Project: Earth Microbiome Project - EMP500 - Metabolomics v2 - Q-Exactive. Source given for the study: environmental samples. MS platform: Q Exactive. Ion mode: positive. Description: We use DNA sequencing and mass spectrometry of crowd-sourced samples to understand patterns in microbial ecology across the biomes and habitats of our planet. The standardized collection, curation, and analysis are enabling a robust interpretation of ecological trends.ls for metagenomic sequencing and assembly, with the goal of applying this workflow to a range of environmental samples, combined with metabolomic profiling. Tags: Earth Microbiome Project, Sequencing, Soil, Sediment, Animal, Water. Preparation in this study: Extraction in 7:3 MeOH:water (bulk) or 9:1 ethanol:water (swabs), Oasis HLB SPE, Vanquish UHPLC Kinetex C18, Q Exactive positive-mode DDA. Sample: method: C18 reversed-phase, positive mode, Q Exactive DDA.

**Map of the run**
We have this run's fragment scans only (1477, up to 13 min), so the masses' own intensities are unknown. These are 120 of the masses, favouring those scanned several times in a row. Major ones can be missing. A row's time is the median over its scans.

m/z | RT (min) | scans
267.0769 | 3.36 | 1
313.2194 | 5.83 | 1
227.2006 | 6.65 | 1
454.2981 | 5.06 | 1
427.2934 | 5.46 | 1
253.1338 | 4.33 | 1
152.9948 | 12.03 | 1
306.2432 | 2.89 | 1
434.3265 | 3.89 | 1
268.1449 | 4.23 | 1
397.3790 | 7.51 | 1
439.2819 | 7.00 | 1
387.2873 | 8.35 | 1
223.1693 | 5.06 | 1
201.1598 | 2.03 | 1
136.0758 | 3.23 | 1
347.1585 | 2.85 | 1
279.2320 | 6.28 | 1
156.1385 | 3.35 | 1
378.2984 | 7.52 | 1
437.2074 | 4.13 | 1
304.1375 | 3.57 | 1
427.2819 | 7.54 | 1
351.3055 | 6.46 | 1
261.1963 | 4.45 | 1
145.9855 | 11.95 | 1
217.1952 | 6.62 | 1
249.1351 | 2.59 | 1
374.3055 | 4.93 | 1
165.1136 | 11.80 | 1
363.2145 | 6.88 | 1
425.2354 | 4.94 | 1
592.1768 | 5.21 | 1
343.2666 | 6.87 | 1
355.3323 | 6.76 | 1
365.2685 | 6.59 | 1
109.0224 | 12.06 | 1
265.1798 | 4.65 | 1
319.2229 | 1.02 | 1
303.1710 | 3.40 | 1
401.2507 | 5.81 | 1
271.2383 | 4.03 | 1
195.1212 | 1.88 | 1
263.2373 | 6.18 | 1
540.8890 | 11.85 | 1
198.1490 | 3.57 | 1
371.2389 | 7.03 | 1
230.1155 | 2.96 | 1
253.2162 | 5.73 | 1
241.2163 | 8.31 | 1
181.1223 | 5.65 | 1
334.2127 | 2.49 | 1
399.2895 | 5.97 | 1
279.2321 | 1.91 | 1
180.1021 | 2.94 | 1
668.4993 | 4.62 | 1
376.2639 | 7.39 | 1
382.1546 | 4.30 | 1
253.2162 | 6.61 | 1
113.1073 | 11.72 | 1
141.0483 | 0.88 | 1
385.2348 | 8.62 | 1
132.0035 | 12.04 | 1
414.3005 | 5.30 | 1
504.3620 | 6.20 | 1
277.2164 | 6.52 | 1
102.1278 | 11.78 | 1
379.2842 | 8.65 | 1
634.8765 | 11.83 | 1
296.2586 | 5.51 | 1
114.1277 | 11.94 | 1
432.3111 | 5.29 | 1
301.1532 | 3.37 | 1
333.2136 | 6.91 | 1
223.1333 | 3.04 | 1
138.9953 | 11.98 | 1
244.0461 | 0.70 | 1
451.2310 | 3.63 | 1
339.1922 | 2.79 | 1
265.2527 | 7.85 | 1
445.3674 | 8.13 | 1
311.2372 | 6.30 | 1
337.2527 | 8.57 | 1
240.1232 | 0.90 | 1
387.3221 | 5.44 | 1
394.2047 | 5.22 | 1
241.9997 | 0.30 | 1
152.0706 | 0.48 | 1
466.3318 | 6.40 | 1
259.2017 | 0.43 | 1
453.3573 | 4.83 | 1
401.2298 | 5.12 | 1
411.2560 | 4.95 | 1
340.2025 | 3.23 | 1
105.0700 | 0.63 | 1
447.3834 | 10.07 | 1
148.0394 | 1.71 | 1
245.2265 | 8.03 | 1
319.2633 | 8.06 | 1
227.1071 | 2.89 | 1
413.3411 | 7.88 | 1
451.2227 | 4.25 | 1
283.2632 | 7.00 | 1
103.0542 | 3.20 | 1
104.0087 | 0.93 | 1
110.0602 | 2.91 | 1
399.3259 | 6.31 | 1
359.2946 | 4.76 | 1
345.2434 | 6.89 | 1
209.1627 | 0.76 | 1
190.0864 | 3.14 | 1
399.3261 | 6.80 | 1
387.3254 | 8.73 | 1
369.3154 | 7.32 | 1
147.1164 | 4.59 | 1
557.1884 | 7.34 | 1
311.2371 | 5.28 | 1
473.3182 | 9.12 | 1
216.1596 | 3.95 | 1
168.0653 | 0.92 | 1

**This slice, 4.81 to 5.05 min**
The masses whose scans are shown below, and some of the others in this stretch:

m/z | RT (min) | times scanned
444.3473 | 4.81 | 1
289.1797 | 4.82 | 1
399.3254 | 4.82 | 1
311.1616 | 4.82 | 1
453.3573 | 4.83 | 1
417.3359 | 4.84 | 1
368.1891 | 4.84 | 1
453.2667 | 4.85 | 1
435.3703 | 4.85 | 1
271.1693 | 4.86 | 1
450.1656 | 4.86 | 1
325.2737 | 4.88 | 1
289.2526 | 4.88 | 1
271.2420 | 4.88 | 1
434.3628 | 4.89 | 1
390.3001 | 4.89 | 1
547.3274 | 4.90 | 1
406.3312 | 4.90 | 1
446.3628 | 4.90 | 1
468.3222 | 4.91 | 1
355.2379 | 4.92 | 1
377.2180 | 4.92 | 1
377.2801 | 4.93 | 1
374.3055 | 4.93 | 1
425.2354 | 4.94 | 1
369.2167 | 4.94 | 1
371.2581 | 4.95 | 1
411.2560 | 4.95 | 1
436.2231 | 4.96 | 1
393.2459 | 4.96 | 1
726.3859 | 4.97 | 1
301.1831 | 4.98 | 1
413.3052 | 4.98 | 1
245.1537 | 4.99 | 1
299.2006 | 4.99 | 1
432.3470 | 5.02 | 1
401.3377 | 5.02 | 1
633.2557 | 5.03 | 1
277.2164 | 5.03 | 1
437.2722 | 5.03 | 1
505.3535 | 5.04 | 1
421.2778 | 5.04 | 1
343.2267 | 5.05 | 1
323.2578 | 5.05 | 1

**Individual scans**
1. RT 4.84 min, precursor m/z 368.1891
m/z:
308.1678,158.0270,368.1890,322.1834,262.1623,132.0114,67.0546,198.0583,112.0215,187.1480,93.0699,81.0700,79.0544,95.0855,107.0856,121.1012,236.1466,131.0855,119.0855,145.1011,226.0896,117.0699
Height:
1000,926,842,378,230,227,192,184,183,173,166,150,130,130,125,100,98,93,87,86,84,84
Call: Likely formula C19H29NO4S ([M+H]+, ion C19H30NO4S+). Estimated probability 0.71.
Peak assignments: 67.0546: C5H7+; 79.0544: C6H7+; 81.0700: C6H9+; 93.0699: C7H9+; 95.0855: C7H11+; 107.0856: C8H11+; 112.0215: C5H6NS+; 117.0699: C9H9+; 119.0855: C9H11+; 131.0855: C10H11+; 132.0114: C4H6NO2S+; 145.1011: C11H13+; 158.0270: C6H8NO2S+; 187.1480: C14H19+; 198.0583: C9H12NO2S+; 226.0896: C11H16NO2S+; 236.1466: C14H22NS+; 262.1623: C16H24NS+; 308.1678: C17H26NO2S+ (C2H4O2 lost); 322.1834: C18H28NO2S+ (CH2O2 lost); 368.1890: C19H30NO4S+ precursor

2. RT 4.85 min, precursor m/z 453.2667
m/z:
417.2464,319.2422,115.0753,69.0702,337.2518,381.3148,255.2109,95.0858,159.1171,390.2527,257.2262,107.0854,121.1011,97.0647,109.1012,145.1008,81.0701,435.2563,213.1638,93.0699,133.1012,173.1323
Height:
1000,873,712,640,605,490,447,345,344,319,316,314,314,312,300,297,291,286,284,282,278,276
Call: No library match. No confident formula. Mass differences fit H2O to 435.2563, 2 H2O to 417.2464. Fragments with one fitting formula: 173.1323 C13H17+, 159.1171 C12H15+, 145.1008 C11H13+, 115.0753 C6H11O2+, 109.1012 C8H13+, 107.0854 C8H11+, 97.0647 C6H9O+, 95.0858 C7H11+, 93.0699 C7H9+, 81.0701 C6H9+, 69.0702 C5H9+.

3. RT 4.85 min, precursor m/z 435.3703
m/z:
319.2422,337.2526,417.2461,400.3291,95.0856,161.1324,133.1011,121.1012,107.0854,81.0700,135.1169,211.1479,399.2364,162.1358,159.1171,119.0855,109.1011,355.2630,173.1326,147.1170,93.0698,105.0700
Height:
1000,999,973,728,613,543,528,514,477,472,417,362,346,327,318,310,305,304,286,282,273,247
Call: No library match. No confident formula. Fragments with one fitting formula: 173.1326 C13H17+, 161.1324 C12H17+, 159.1171 C12H15+, 119.0855 C9H11+, 109.1011 C8H13+, 107.0854 C8H11+, 105.0700 C8H9+, 95.0856 C7H11+, 93.0698 C7H9+, 81.0700 C6H9+.

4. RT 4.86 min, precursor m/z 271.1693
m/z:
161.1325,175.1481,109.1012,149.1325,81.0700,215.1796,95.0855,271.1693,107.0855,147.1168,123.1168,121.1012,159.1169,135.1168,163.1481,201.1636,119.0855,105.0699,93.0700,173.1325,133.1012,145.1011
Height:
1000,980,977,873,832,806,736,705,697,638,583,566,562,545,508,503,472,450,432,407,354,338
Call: Ion formula C18H23O2+; adduct and structure open. Estimated probability 0.99.
Peak assignments: 81.0700: C6H9+; 93.0700: C7H9+; 95.0855: C7H11+; 105.0699: C8H9+; 107.0855: C8H11+; 109.1012: C8H13+; 119.0855: C9H11+; 123.1168: C9H15+; 145.1011: C11H13+; 149.1325: C11H17+; 159.1169: C12H15+; 161.1325: C12H17+; 163.1481: C12H19+; 173.1325: C13H17+ (C5H6O2 lost); 175.1481: C13H19+ (C5H4O2 lost); 201.1636: C15H21+ (C3H2O2 lost); 215.1796: C16H23+ (C2O2 lost); 271.1693: C18H23O2+ precursor

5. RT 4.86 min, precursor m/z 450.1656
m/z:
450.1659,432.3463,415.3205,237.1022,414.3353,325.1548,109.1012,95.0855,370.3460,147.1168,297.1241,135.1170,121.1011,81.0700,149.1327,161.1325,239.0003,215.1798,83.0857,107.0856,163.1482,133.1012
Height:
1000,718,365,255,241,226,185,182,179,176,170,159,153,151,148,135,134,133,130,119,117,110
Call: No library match. No confident formula. Fragments with one fitting formula: 163.1482 C12H19+, 161.1325 C12H17+, 149.1327 C11H17+, 109.1012 C8H13+, 107.0856 C8H11+, 95.0855 C7H11+, 83.0857 C6H11+, 81.0700 C6H9+.

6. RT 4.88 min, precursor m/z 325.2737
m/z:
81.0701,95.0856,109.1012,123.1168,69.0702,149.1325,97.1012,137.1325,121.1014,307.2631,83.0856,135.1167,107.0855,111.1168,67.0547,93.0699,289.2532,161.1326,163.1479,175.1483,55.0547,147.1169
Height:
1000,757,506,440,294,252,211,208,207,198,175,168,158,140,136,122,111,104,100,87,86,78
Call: Level 3: related to FA 20:2, with +O (+15.9949 Da). That gives C20H36O3 ([M+H]+). Likely change: an extra oxygen (hydroxylated or oxidized form). The formula is firmer than the structure.
Peak assignments: 67.0547: C5H7+; 81.0701: C6H9+; 83.0856: C6H11+; 93.0699: C7H9+; 95.0856: C7H11+; 97.1012: C7H13+; 107.0855: C8H11+; 109.1012: C8H13+; 111.1168: C8H15+; 123.1168: C9H15+; 137.1325: C10H17+; 149.1325: C11H17+; 161.1326: C12H17+; 163.1479: C12H19+; 175.1483: C13H19+; 289.2532: C20H33O+ (2 H2O lost); 307.2631: C20H35O2+ (H2O lost)

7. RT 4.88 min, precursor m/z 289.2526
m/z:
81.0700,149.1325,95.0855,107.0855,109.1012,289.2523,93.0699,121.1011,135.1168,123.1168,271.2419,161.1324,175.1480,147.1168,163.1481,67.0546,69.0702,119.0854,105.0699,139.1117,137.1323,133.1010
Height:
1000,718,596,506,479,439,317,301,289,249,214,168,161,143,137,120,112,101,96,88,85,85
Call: Elutes with scan 6, and the two masses fit one molecule, C20H36O3, as [M+H]+ there and [M+H-2H2O]+ here. The ion is then C20H33O+.
Peak assignments: 67.0546: C5H7+; 69.0702: C5H9+; 81.0700: C6H9+; 93.0699: C7H9+; 95.0855: C7H11+; 105.0699: C8H9+; 107.0855: C8H11+; 109.1012: C8H13+; 119.0854: C9H11+; 123.1168: C9H15+; 137.1323: C10H17+; 139.1117: C9H15O+; 149.1325: C11H17+; 161.1324: C12H17+; 163.1481: C12H19+; 175.1480: C13H19+; 271.2419: C20H31+ (H2O lost); 289.2523: C20H33O+ precursor

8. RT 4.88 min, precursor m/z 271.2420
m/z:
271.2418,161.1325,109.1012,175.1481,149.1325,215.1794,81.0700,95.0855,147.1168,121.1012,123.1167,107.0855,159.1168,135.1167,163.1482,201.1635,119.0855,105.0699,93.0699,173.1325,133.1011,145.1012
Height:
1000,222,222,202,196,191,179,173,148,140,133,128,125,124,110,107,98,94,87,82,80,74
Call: Ion formula C20H31+; adduct and structure open. Estimated probability 1.00.
Peak assignments: 81.0700: C6H9+; 93.0699: C7H9+; 95.0855: C7H11+; 105.0699: C8H9+; 107.0855: C8H11+; 109.1012: C8H13+; 119.0855: C9H11+; 123.1167: C9H15+; 145.1012: C11H13+; 149.1325: C11H17+; 159.1168: C12H15+; 161.1325: C12H17+; 163.1482: C12H19+; 173.1325: C13H17+ (C7H14 lost); 175.1481: C13H19+ (C7H12 lost); 201.1635: C15H21+ (C5H10 lost); 215.1794: C16H23+ (C4H8 lost); 271.2418: C20H31+ precursor

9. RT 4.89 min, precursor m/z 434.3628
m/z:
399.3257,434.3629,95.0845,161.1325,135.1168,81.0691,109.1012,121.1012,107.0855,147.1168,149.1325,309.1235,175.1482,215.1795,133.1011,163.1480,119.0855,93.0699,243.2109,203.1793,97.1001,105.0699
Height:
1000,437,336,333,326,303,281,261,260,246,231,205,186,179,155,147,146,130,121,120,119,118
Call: Ion formula C27H48NO3+; adduct and structure open. Estimated probability 1.00. Class: Steroids and steroid derivatives.
Peak assignments: 81.0691: C6H9+; 93.0699: C7H9+; 105.0699: C8H9+; 107.0855: C8H11+; 109.1012: C8H13+; 119.0855: C9H11+; 149.1325: C11H17+; 161.1325: C12H17+; 163.1480: C12H19+; 175.1482: C13H19+; 203.1793: C15H23+; 215.1795: C16H23+; 243.2109: C18H27+; 399.3257: C27H43O2+ (H2O + NH3 lost); 434.3629: C27H48NO3+ precursor

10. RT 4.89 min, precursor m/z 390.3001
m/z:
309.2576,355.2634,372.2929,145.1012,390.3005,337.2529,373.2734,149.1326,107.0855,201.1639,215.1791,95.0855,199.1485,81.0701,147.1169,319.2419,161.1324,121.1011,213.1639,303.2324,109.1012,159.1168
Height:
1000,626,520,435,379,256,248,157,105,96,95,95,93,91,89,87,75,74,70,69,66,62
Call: Ion formula C24H40NO3+; adduct and structure open. Estimated probability 0.98. Class: Steroids and steroid derivatives.
Peak assignments: 81.0701: C6H9+; 95.0855: C7H11+; 107.0855: C8H11+; 109.1012: C8H13+; 145.1012: C11H13+; 149.1326: C11H17+; 159.1168: C12H15+; 161.1324: C12H17+; 199.1485: C15H19+; 201.1639: C15H21+; 213.1639: C16H21+; 215.1791: C16H23+; 303.2324: C20H31O2+ (C4H9NO lost); 309.2576: C23H33+; 319.2419: C24H31+; 337.2529: C24H33O+ (2 H2O + NH3 lost); 355.2634: C24H35O2+ (H2O + NH3 lost); 373.2734: C24H37O3+ (NH3 lost); 390.3005: C24H40NO3+ precursor
Chance of each structure: CC(CCC(=O)O)C1CCC2C3=CCC4CCCCC4(C)C3CC(=O)C21C as [M+NH4]+ (in silico) 7%; CC(CCC(=O)O)C1CCC2C3CCC4CC(N)CCC4(C)C3CC(=O)C12C as [M+H]+ (in silico) 3%; other 90%

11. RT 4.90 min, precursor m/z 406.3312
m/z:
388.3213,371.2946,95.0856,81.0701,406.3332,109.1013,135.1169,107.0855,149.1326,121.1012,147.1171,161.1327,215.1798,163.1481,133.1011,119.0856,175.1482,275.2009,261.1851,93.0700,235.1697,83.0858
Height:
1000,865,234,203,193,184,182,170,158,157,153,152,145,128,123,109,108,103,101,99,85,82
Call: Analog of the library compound (CC(CCC(=O)O)C1CCC2C3C(O)CC4CC(NN)CCC4(C)C3CCC12C); mass difference -0.9952, +CH -N. Ion C25H44NO3+, neutral C25H43NO3. The formula is firmer than the structure.
Peak assignments: 81.0701: C6H9+; 83.0858: C6H11+; 93.0700: C7H9+; 95.0856: C7H11+; 107.0855: C8H11+; 109.1013: C8H13+; 119.0856: C9H11+; 149.1326: C11H17+; 161.1327: C12H17+; 163.1481: C12H19+; 175.1482: C13H19+; 215.1798: C16H23+; 261.1851: C17H25O2+; 275.2009: C18H27O2+; 371.2946: C25H39O2+ (H2O + NH3 lost); 388.3213: C25H42NO2+ (H2O lost); 406.3332: C25H44NO3+ precursor

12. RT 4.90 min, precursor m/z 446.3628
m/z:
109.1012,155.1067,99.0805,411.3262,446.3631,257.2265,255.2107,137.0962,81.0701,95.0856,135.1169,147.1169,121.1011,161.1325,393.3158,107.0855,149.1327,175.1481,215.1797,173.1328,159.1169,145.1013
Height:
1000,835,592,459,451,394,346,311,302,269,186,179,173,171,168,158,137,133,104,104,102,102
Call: Ion formula C28H48NO3+; adduct and structure open. Estimated probability 0.99. Class: Steroids and steroid derivatives.
Peak assignments: 81.0701: C6H9+; 95.0856: C7H11+; 99.0805: C6H11O+; 107.0855: C8H11+; 109.1012: C8H13+; 137.0962: C9H13O+; 145.1013: C11H13+; 149.1327: C11H17+; 155.1067: C9H15O2+; 159.1169: C12H15+; 161.1325: C12H17+; 173.1328: C13H17+; 175.1481: C13H19+; 215.1797: C16H23+; 255.2107: C19H27+; 257.2265: C19H29+; 393.3158: C28H41O+ (2 H2O + NH3 lost); 411.3262: C28H43O2+ (H2O + NH3 lost); 446.3631: C28H48NO3+ precursor

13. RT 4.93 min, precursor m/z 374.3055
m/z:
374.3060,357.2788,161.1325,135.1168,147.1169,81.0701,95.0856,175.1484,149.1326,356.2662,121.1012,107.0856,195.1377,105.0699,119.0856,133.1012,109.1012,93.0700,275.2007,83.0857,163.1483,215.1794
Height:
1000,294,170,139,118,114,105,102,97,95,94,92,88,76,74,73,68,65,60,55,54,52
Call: Ion formula C24H40NO2+; adduct and structure open. Estimated probability 1.00. Class: Steroids and steroid derivatives.
Peak assignments: 81.0701: C6H9+; 83.0857: C6H11+; 93.0700: C7H9+; 95.0856: C7H11+; 105.0699: C8H9+; 107.0856: C8H11+; 109.1012: C8H13+; 119.0856: C9H11+; 149.1326: C11H17+; 161.1325: C12H17+; 163.1483: C12H19+; 175.1484: C13H19+; 195.1377: C12H19O2+; 215.1794: C16H23+; 275.2007: C18H27O2+ (C6H13N lost); 357.2788: C24H37O2+ (NH3 lost); 374.3060: C24H40NO2+ precursor

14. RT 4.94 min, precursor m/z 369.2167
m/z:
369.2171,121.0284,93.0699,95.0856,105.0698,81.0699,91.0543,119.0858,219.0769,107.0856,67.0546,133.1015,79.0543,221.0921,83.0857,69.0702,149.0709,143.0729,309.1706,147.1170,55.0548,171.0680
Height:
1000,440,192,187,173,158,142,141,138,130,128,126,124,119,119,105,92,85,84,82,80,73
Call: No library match. Tentative formulas, best first: C22H29N2O3+ 0.79. The first would be C22H28N2O3 as [M+H]+. Under C22H29N2O3+: assigned ions: 221.0921 C11H13N2O3+, 219.0769 C11H11N2O3+, 149.0709 C8H9N2O+, 121.0284 C7H5O2+, 119.0858 C9H11+, 107.0856 C8H11+, 105.0698 C8H9+, 95.0856 C7H11+, 93.0699 C7H9+, 91.0543 C7H7+, 83.0857 C6H11+, 81.0699 C6H9+, 79.0543 C6H7+, 69.0702 C5H9+, 67.0546 C5H7+, 55.0548 C4H7+.

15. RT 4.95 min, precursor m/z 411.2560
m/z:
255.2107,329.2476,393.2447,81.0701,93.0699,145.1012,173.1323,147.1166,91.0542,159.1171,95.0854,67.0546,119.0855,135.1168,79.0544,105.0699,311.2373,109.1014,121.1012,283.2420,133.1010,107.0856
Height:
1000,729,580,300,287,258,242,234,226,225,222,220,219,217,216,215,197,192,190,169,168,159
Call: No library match. No confident formula. Mass differences fit H2O to 393.2447. Fragments with one fitting formula: 173.1323 C13H17+, 159.1171 C12H15+, 145.1012 C11H13+, 119.0855 C9H11+, 109.1014 C8H13+, 107.0856 C8H11+, 105.0699 C8H9+, 95.0854 C7H11+, 93.0699 C7H9+, 91.0542 C7H7+, 81.0701 C6H9+, 79.0544 C6H7+, 67.0546 C5H7+.

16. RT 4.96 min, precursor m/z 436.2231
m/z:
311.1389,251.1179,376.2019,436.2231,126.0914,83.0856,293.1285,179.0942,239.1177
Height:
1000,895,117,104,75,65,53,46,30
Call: Likely formula C25H29N3O4 ([M+H]+, ion C25H30N3O4+). Estimated probability 0.70.
Peak assignments: 83.0856: C6H11+; 126.0914: C7H12NO+; 251.1179: C16H15N2O+; 293.1285: C18H17N2O2+; 311.1389: C18H19N2O3+; 376.2019: C23H26N3O2+ (C2H4O2 lost); 436.2231: C25H30N3O4+ precursor

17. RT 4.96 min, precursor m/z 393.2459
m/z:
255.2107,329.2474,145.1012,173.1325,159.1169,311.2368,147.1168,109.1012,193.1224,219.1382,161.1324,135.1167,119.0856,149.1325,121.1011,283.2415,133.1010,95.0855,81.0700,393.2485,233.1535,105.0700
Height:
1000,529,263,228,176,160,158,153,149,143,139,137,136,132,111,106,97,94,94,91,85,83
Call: The ion is best explained as C23H37O3S+.
Peak assignments: 81.0700: C6H9+; 95.0855: C7H11+; 105.0700: C8H9+; 109.1012: C8H13+; 119.0856: C9H11+; 145.1012: C11H13+; 149.1325: C11H17+; 159.1169: C12H15+; 161.1324: C12H17+; 173.1325: C13H17+; 193.1224: C12H17O2+; 219.1382: C14H19O2+; 233.1535: C15H21O2+; 255.2107: C19H27+; 283.2415: C21H31+; 311.2368: C22H31O+; 329.2474: C22H33O2+ (CH4OS lost); 393.2485: C23H37O3S+ precursor

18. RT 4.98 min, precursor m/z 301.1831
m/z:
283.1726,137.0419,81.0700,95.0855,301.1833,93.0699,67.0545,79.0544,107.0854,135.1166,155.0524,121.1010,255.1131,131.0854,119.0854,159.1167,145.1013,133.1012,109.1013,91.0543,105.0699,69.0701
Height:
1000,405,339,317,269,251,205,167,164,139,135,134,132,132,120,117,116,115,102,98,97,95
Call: Precursor ion composition C16H29O3S+; no structure assigned.
Peak assignments: 67.0545: C5H7+; 69.0701: C5H9+; 79.0544: C6H7+; 81.0700: C6H9+; 91.0543: C7H7+; 93.0699: C7H9+; 95.0855: C7H11+; 105.0699: C8H9+; 107.0854: C8H11+; 109.1013: C8H13+; 119.0854: C9H11+; 131.0854: C10H11+; 137.0419: C8H9S+; 145.1013: C11H13+; 155.0524: C8H11OS+; 159.1167: C12H15+; 283.1726: C16H27O2S+ (H2O lost); 301.1833: C16H29O3S+ precursor

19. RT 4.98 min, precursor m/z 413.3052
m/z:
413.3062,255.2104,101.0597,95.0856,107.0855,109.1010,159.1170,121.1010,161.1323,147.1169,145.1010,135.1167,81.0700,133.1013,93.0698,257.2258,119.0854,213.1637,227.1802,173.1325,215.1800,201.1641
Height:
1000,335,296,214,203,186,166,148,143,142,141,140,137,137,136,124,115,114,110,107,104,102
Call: Ion formula C27H41O3+; adduct and structure open. Estimated probability 1.00. Class: Steroids and steroid derivatives.
Peak assignments: 81.0700: C6H9+; 93.0698: C7H9+; 95.0856: C7H11+; 101.0597: C5H9O2+; 107.0855: C8H11+; 109.1010: C8H13+; 119.0854: C9H11+; 145.1010: C11H13+; 159.1170: C12H15+; 161.1323: C12H17+; 173.1325: C13H17+; 201.1641: C15H21+; 213.1637: C16H21+; 215.1800: C16H23+; 227.1802: C17H23+; 255.2104: C19H27+; 257.2258: C19H29+; 413.3062: C27H41O3+ precursor

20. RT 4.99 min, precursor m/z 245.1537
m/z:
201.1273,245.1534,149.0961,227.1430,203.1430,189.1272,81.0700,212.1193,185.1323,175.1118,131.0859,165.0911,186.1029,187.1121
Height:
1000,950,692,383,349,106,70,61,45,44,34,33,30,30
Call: Ion formula C16H21O2+; adduct and structure open. Estimated probability 1.00. Class: Benzopyrans.
Peak assignments: 81.0700: C6H9+; 149.0961: C10H13O+ (C6H8O lost); 175.1118: C12H15O+ (C4H6O lost); 185.1323: C14H17+ (C2H4O2 lost); 189.1272: C13H17O+ (C3H4O lost); 201.1273: C14H17O+ (C2H4O lost); 203.1430: C14H19O+ (C2H2O lost); 227.1430: C16H19O+ (H2O lost); 245.1534: C16H21O2+ precursor

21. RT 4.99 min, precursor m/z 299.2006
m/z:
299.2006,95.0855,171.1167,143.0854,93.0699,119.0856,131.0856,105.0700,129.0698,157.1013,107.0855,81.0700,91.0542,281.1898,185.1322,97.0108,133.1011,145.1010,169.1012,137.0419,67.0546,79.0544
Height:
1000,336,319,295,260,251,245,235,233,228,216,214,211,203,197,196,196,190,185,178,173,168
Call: Ion formula C20H27O2+; adduct and structure open. Estimated probability 1.00.
Peak assignments: 67.0546: C5H7+; 79.0544: C6H7+; 81.0700: C6H9+; 91.0542: C7H7+; 93.0699: C7H9+; 95.0855: C7H11+; 105.0700: C8H9+; 107.0855: C8H11+; 119.0856: C9H11+; 129.0698: C10H9+; 131.0856: C10H11+; 143.0854: C11H11+; 145.1010: C11H13+; 157.1013: C12H13+; 169.1012: C13H13+; 171.1167: C13H15+; 185.1322: C14H17+; 281.1898: C20H25O+ (H2O lost); 299.2006: C20H27O2+ precursor

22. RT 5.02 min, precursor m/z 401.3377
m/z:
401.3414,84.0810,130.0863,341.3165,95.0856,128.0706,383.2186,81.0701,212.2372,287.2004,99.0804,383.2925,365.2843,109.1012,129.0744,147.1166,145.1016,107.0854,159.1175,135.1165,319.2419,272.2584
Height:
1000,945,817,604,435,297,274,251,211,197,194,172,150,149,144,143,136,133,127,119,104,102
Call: Ion formula probably C22H45N2O4+. Another ion of the same compound would help confirm this. Estimated probability 0.75.
Peak assignments: 81.0701: C6H9+; 84.0810: C5H10N+; 95.0856: C7H11+; 99.0804: C6H11O+; 107.0854: C8H11+; 109.1012: C8H13+; 128.0706: C6H10NO2+; 130.0863: C6H12NO2+; 145.1016: C11H13+; 159.1175: C12H15+; 212.2372: C14H30N+; 272.2584: C16H34NO2+; 341.3165: C20H41N2O2+ (C2H4O2 lost); 401.3414: C22H45N2O4+ precursor

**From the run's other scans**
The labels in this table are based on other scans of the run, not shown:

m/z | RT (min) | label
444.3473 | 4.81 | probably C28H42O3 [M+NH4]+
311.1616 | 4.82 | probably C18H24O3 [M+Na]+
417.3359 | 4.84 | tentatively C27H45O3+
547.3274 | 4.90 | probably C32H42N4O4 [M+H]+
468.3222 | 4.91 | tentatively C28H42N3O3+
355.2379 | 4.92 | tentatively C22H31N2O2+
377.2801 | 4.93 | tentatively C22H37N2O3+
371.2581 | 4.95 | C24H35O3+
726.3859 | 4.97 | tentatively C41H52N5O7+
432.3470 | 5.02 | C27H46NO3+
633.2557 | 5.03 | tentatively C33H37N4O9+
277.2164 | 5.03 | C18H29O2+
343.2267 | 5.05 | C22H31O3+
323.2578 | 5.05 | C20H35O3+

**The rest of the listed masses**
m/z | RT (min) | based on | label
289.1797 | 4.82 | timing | probably [M+H]+ of the molecule that gives 311.1616 (C18H24O3)
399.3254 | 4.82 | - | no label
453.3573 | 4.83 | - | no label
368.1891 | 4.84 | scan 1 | probably C19H29NO4S [M+H]+
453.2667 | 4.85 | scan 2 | no label
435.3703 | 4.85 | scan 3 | no label
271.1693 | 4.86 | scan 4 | C18H23O2+
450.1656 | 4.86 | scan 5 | no label
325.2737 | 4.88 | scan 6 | probably C20H36O3 [M+H]+
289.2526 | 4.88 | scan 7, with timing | probably [M+H-2H2O]+ of the molecule that gives 325.2737 (C20H36O3)
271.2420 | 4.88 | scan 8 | C20H31+
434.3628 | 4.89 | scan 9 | C27H48NO3+
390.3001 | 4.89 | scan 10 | C24H40NO3+
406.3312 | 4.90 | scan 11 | C25H44NO3+
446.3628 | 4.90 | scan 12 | C28H48NO3+
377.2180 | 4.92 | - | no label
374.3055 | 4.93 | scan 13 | C24H40NO2+
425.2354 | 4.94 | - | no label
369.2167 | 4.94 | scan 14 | no label
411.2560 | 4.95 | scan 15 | no label
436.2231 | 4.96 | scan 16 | probably C25H29N3O4 [M+H]+
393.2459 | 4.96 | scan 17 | C23H37O3S+
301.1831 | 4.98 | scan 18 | C16H29O3S+
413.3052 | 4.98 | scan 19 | C27H41O3+
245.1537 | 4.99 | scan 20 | C16H21O2+
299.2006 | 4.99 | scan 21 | C20H27O2+
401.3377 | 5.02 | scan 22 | tentatively C22H45N2O4+
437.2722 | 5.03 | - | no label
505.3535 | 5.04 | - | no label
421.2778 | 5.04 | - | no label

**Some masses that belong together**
- At 4.82 min, 2 masses probably come from one molecule, C18H24O3: 311.1616 [M+Na]+ and 289.1797 [M+H]+.
- At 4.88 min, 2 masses probably come from one molecule, C20H36O3: 325.2737 [M+H]+ and 289.2526 [M+H-2H2O]+.